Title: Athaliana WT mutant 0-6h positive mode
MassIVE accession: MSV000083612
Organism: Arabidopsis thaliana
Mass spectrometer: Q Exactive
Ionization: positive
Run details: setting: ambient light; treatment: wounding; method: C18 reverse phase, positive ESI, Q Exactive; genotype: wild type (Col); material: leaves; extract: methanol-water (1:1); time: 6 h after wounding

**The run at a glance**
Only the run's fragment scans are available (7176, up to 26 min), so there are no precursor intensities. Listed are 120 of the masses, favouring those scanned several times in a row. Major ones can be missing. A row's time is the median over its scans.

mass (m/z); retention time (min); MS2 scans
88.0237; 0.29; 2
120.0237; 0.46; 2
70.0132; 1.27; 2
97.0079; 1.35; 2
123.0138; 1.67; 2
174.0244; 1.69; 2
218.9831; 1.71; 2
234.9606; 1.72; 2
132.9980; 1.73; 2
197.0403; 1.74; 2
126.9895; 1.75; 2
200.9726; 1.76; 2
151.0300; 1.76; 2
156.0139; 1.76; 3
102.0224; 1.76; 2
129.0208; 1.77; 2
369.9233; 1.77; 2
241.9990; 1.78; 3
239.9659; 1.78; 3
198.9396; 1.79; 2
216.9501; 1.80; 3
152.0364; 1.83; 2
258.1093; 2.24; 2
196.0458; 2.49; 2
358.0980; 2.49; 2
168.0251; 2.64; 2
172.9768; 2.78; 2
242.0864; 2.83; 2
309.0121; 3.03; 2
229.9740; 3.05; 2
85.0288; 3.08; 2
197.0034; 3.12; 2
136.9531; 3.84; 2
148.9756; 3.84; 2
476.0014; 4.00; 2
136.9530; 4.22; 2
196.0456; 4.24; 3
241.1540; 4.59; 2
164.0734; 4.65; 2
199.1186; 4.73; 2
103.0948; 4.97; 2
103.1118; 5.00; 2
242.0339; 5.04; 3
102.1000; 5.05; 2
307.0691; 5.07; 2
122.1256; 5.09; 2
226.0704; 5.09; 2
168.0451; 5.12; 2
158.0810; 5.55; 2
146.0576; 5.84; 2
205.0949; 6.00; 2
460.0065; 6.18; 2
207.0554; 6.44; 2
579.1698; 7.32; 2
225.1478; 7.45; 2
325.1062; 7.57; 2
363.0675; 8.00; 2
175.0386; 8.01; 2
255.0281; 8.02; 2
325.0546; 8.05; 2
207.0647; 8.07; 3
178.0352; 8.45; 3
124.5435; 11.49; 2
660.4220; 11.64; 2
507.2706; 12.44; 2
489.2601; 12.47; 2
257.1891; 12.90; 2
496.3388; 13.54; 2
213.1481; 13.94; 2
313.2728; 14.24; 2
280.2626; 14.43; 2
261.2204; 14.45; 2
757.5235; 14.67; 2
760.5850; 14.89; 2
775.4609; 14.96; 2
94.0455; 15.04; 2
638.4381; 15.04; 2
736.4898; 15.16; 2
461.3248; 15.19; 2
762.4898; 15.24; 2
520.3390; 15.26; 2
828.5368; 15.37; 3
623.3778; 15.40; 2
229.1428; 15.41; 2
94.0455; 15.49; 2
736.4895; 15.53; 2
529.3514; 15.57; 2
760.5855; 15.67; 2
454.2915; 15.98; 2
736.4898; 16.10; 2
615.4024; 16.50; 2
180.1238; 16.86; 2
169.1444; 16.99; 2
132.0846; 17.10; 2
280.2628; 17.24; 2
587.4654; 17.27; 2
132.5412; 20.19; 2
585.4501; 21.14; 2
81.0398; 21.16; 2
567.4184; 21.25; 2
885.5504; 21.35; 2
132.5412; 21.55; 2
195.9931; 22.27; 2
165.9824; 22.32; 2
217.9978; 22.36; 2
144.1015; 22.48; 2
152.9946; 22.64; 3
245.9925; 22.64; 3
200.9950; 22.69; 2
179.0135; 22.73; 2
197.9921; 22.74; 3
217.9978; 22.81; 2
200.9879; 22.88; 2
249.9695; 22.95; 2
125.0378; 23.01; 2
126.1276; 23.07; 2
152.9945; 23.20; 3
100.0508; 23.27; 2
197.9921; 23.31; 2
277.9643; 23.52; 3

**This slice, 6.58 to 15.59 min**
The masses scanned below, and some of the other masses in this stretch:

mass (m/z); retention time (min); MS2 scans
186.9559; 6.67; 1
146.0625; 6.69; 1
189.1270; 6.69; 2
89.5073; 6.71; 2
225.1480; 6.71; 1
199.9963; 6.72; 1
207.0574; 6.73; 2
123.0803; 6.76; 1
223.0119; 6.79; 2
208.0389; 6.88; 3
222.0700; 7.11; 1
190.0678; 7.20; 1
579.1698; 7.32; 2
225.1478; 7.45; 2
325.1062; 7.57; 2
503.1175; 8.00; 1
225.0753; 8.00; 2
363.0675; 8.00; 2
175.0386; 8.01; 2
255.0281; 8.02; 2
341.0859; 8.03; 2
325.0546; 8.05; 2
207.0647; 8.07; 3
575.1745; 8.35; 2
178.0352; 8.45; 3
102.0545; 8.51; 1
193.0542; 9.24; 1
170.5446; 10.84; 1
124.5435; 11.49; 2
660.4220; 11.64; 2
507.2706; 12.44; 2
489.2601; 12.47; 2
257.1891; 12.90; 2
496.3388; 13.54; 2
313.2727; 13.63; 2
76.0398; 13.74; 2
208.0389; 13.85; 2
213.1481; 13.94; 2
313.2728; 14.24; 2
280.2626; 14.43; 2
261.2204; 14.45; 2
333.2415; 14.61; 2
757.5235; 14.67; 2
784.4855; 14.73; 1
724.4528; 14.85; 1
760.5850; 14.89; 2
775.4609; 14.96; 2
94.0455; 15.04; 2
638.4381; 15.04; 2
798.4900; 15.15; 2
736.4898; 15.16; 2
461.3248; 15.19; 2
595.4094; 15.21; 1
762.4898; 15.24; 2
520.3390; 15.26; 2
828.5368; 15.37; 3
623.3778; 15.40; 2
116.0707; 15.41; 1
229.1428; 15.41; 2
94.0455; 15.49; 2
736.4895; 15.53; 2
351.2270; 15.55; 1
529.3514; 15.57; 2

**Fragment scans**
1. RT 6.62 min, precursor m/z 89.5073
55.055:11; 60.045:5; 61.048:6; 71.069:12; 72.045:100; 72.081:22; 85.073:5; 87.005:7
No annotation.

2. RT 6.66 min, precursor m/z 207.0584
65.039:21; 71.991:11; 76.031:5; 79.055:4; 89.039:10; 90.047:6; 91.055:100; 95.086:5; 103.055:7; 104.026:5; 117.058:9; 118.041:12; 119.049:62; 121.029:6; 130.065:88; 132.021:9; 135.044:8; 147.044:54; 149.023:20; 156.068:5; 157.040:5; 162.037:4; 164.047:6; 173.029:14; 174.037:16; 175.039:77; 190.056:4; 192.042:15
C10H11N2OS+; most likely C10H10N2OS as [M+H]+. No structure assigned. This scan alone may not settle the call.
Peak formulas, by exact mass:
173.029 = C10H7NS+•
162.037 = C9H8NS+ (loss of CH3NO)
157.040 = C9H5N2O+
130.065 = C9H8N+ (loss of CH3NOS)
119.049 = C8H7O+ (loss of C2H4N2S)
118.041 = C8H6O+•
103.055 = C8H7+
91.055 = C7H7+
89.039 = C7H5+
79.055 = C6H7+
71.991 = C2H2NS+
65.039 = C5H5+
Chance of each structure for C10H10N2OS [M+H]+:
N-hydroxy-2-(1H-indol-3-yl)ethanethioamide, ON=C(S)Cc1c[nH]c2ccccc12, p=0.36
something else, p=0.64

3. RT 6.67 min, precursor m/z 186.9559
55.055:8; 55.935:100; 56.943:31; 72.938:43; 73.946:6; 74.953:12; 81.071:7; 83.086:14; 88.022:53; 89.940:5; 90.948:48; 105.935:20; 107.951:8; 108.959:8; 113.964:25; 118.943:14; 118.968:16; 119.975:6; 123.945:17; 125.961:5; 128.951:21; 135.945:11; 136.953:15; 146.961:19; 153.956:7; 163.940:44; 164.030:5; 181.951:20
Likely inorganic or metal-containing ion.

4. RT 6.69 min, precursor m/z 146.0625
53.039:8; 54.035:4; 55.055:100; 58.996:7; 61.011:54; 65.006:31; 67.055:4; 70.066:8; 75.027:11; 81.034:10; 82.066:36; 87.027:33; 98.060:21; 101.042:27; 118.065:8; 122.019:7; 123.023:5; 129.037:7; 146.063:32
C6H12NOS+; most likely C6H11NOS as [M+H]+. No structure assigned.
Peak formulas, by exact mass:
146.063 = C6H12NOS+ (precursor)
129.037 = C6H9OS+ (loss of NH3)
101.042 = C5H9S+ (loss of CH3NO)
98.060 = C5H8NO+ (loss of CH4S)
87.027 = C4H7S+ (loss of C2H5NO)
82.066 = C5H8N+ (loss of CH4OS)
81.034 = C5H5O+
75.027 = C3H7S+ (loss of C3H5NO)
70.066 = C4H8N+ (loss of C2H4OS)
67.055 = C5H7+ (loss of CH5NOS)
65.006 = CH5OS+ (loss of C5H7N)
61.011 = C2H5S+ (loss of C4H7NO)
58.996 = C2H3S+ (loss of C4H9NO)
55.055 = C4H7+ (loss of C2H5NOS)
54.035 = C3H4N+ (loss of C3H8OS)
53.039 = C4H5+ (loss of C2H7NOS)

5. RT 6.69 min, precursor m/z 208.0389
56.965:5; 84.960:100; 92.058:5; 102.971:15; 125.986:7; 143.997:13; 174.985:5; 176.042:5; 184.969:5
Likely inorganic or metal-containing ion.

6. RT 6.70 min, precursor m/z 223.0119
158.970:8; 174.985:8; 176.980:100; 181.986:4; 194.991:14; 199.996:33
Likely metal adduct ion.

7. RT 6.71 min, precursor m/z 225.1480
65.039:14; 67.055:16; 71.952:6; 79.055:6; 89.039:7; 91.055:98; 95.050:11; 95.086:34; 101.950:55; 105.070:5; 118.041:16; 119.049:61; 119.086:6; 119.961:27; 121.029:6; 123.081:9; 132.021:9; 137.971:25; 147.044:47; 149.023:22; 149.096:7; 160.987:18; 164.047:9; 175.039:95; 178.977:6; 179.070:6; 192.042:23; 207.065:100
The ion is C13H21O3+. This ion alone may not settle the call. Much of the strong signal is not assigned to this ion.

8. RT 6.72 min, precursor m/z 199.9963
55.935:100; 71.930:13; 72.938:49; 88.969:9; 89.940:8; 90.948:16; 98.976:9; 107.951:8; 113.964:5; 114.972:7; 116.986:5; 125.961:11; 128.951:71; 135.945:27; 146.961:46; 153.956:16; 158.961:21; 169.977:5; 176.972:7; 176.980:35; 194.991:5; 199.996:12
Likely inorganic or metal-containing ion.

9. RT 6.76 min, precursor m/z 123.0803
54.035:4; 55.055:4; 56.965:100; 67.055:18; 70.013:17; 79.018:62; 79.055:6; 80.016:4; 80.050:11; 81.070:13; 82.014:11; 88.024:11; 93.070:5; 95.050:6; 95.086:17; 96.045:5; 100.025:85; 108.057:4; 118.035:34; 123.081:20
C8H11O+; most likely C8H10O as [M+H]+. No structure assigned. Much of the strong signal is not assigned to this ion.

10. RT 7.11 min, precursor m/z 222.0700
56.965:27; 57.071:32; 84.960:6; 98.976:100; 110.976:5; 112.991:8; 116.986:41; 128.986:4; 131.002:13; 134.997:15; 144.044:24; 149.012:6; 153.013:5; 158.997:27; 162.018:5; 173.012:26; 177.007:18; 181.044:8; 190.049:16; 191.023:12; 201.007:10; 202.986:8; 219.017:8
Probably not a sample metabolite as such: calcium adduct ion, CaC6H18N2O2S+.

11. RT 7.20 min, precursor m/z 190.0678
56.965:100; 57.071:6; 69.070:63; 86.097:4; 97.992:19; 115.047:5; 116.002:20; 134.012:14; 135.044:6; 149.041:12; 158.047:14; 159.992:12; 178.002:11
No confident match or formula.

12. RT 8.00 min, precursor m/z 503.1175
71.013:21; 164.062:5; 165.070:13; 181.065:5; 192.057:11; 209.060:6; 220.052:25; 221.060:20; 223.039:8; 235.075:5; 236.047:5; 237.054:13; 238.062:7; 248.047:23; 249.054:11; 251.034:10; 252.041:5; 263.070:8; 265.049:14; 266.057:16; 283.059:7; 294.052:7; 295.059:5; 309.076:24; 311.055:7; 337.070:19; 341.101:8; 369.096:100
C24H23O12+; most likely C24H22O12 as [M+H]+. No structure assigned.

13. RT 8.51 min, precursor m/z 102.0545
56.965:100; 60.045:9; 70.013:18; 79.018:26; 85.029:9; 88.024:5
Ion formula probably C4H8NO2+. Much of the strong signal is not assigned to this ion.

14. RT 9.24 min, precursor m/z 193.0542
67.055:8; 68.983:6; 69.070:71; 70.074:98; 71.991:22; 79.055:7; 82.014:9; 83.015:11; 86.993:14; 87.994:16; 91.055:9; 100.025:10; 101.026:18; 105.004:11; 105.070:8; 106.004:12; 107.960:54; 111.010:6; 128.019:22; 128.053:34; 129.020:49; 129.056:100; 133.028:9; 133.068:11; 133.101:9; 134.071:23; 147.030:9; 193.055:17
The ion is C7H14NOS2+. What was isolated is the M+1 isotope of that ion.

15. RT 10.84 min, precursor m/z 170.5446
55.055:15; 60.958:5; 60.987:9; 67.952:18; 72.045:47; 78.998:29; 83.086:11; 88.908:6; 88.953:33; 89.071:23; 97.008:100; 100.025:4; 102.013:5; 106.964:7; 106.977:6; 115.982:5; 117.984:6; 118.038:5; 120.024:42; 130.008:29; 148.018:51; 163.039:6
Unassigned.

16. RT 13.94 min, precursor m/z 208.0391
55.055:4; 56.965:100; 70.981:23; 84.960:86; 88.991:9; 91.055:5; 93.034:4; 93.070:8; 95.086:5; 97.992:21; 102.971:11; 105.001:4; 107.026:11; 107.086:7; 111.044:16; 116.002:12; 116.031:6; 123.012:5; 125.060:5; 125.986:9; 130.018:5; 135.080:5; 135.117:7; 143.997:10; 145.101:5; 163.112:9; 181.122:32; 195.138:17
Likely inorganic or metal-containing ion. This scan alone may not settle the call.

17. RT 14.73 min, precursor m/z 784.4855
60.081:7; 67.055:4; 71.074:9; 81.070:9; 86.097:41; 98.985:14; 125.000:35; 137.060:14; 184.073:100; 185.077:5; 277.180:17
By mass alone: 86.097 C5H12N+, 81.070 C6H9+, 60.081 C3H10N+.

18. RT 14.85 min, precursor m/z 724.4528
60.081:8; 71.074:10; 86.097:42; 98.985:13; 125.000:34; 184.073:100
Formula candidates: C39H67NO9P+ 0.60. Top candidate: [M+H]+ of C39H66NO9P. Under C39H67NO9P+: assigned ions: 184.073 C5H15NO4P+, 125.000 C2H6O4P+, 98.985 H4O4P+, 86.097 C5H12N+, 60.081 C3H10N+.

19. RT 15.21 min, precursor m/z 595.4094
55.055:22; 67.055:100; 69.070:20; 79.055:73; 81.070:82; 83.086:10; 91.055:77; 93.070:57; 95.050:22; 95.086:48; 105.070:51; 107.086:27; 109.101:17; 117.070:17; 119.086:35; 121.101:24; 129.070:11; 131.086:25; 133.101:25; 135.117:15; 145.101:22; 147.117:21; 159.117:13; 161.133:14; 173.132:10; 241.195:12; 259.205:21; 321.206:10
Ion formula probably C36H55N2O5+.
Peak formulas, by exact mass:
321.206 = C19H29O4+
241.195 = C18H25+
173.132 = C13H17+
161.133 = C12H17+
159.117 = C12H15+
147.117 = C11H15+
145.101 = C11H13+
135.117 = C10H15+
133.101 = C10H13+
131.086 = C10H11+
129.070 = C10H9+
121.101 = C9H13+
119.086 = C9H11+
117.070 = C9H9+
109.101 = C8H13+
107.086 = C8H11+
105.070 = C8H9+
95.086 = C7H11+
95.050 = C6H7O+
93.070 = C7H9+
91.055 = C7H7+
83.086 = C6H11+
81.070 = C6H9+
79.055 = C6H7+
69.070 = C5H9+
67.055 = C5H7+
55.055 = C4H7+

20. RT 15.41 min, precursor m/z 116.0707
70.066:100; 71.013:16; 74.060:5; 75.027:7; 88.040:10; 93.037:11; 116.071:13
C5H10NO2+; most likely C5H9NO2 as [M+H]+. No structure assigned.
Peak formulas, by exact mass:
116.071 = C5H10NO2+ (precursor)
88.040 = C3H6NO2+ (loss of C2H4)
74.060 = C3H8NO+ (loss of C2H2O)
71.013 = C3H3O2+ (loss of C2H7N)
70.066 = C4H8N+ (loss of CH2O2)
Chance of each structure for C5H9NO2 [M+H]+:
Proline, O=C(O)C1CCCN1, p=0.39
something else, p=0.61

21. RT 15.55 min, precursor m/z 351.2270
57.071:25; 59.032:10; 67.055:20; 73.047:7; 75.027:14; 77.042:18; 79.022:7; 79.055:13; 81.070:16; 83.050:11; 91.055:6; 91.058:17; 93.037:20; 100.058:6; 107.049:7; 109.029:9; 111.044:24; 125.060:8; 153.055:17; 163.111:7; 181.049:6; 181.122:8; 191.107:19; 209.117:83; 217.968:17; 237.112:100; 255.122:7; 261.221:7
C19H31N2O4+; most likely C19H30N2O4 as [M+H]+. No structure assigned.
Peak formulas, by exact mass:
261.221 = C18H29O+ (loss of CH2N2O3)
237.112 = C13H17O4+
209.117 = C12H17O3+
191.107 = C12H15O2+
181.122 = C11H17O2+
181.049 = C9H9O4+
163.111 = C11H15O+
153.055 = C8H9O3+
125.060 = C7H9O2+
111.044 = C6H7O2+
109.029 = C6H5O2+
107.049 = C7H7O+
91.055 = C7H7+
83.050 = C5H7O+
81.070 = C6H9+
79.055 = C6H7+
67.055 = C5H7+
57.071 = C4H9+

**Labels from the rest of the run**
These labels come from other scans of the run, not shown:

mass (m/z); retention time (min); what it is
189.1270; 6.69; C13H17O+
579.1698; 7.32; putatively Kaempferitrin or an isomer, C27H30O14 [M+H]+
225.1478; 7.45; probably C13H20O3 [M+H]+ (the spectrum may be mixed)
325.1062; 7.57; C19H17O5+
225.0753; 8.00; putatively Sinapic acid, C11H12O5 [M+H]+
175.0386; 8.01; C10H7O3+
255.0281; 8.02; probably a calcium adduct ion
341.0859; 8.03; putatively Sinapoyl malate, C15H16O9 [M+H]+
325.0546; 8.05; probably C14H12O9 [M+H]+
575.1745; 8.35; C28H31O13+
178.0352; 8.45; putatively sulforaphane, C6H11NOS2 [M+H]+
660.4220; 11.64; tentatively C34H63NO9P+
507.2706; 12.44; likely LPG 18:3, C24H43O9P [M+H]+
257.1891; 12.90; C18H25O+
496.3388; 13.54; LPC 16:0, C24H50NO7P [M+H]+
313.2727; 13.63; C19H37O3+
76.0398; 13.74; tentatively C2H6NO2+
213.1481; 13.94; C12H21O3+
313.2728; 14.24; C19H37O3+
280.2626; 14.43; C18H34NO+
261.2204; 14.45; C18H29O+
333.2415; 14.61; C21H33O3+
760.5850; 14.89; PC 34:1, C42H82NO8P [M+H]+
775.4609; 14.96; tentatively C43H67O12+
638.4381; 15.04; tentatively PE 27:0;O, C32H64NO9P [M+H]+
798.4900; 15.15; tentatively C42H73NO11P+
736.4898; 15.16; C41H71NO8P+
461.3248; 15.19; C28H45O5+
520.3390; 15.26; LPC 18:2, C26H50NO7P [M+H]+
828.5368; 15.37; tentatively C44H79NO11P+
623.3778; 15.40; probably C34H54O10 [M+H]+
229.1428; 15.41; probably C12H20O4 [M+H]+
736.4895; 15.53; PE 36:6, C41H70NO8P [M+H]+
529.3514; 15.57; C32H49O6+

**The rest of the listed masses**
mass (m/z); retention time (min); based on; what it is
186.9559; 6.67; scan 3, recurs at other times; probably an inorganic or metal-containing ion (perhaps background, or a peak's tail)
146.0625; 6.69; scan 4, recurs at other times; probably C6H11NOS [M+H]+ (perhaps background, or a peak's tail)
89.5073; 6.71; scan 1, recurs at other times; unknown (perhaps background, or a peak's tail)
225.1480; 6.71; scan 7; probably C13H21O3+ (the spectrum may be mixed)
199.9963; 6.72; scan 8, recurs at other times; probably an inorganic or metal-containing ion (perhaps background, or a peak's tail)
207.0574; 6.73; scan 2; probably C10H10N2OS [M+H]+
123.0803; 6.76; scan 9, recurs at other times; probably C8H10O [M+H]+ (the spectrum may be mixed) (perhaps background, or a peak's tail)
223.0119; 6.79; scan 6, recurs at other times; probably a metal adduct ion (perhaps background, or a peak's tail)
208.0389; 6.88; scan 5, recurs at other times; probably an inorganic or metal-containing ion (perhaps background, or a peak's tail)
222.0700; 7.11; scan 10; probably a calcium adduct ion
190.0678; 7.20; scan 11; unknown
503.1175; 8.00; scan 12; probably C24H22O12 [M+H]+
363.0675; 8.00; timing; probably [M+Na]+ of the molecule that gives 341.0859 (putatively Sinapoyl malate)
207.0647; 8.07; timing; probably [M+H-H2O]+ of the molecule that gives 225.0753 (putatively Sinapic acid)
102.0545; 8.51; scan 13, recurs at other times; tentatively C4H8NO2+ (the spectrum may be mixed) (perhaps background, or a peak's tail)
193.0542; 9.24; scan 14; perhaps an isotope peak of C7H14NOS2+
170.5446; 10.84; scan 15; unknown
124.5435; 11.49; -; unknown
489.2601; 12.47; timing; probably [M+H-H2O]+ of the molecule that gives 507.2706 (likely LPG 18:3)
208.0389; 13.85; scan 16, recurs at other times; probably an inorganic or metal-containing ion (perhaps background, or a peak's tail)
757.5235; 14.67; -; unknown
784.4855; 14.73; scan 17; unknown
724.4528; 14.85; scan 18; unknown
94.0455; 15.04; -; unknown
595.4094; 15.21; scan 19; tentatively C36H55N2O5+
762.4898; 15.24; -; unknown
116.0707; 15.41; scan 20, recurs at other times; probably C5H9NO2 [M+H]+ (perhaps background, or a peak's tail)
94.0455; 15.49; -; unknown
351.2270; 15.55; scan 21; probably C19H30N2O4 [M+H]+

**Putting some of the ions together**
- At 8.00 min, 2 masses probably come from one molecule, putatively Sinapic acid (C11H12O5): 225.0753 [M+H]+ and 207.0647 [M+H-H2O]+.
- At 8.03 min, 2 masses probably come from one molecule, putatively Sinapoyl malate (C15H16O9): 341.0859 [M+H]+ and 363.0675 [M+Na]+.
- At 12.44 min, 2 masses probably come from one molecule, likely LPG 18:3 (C24H43O9P): 507.2706 [M+H]+ and 489.2601 [M+H-H2O]+.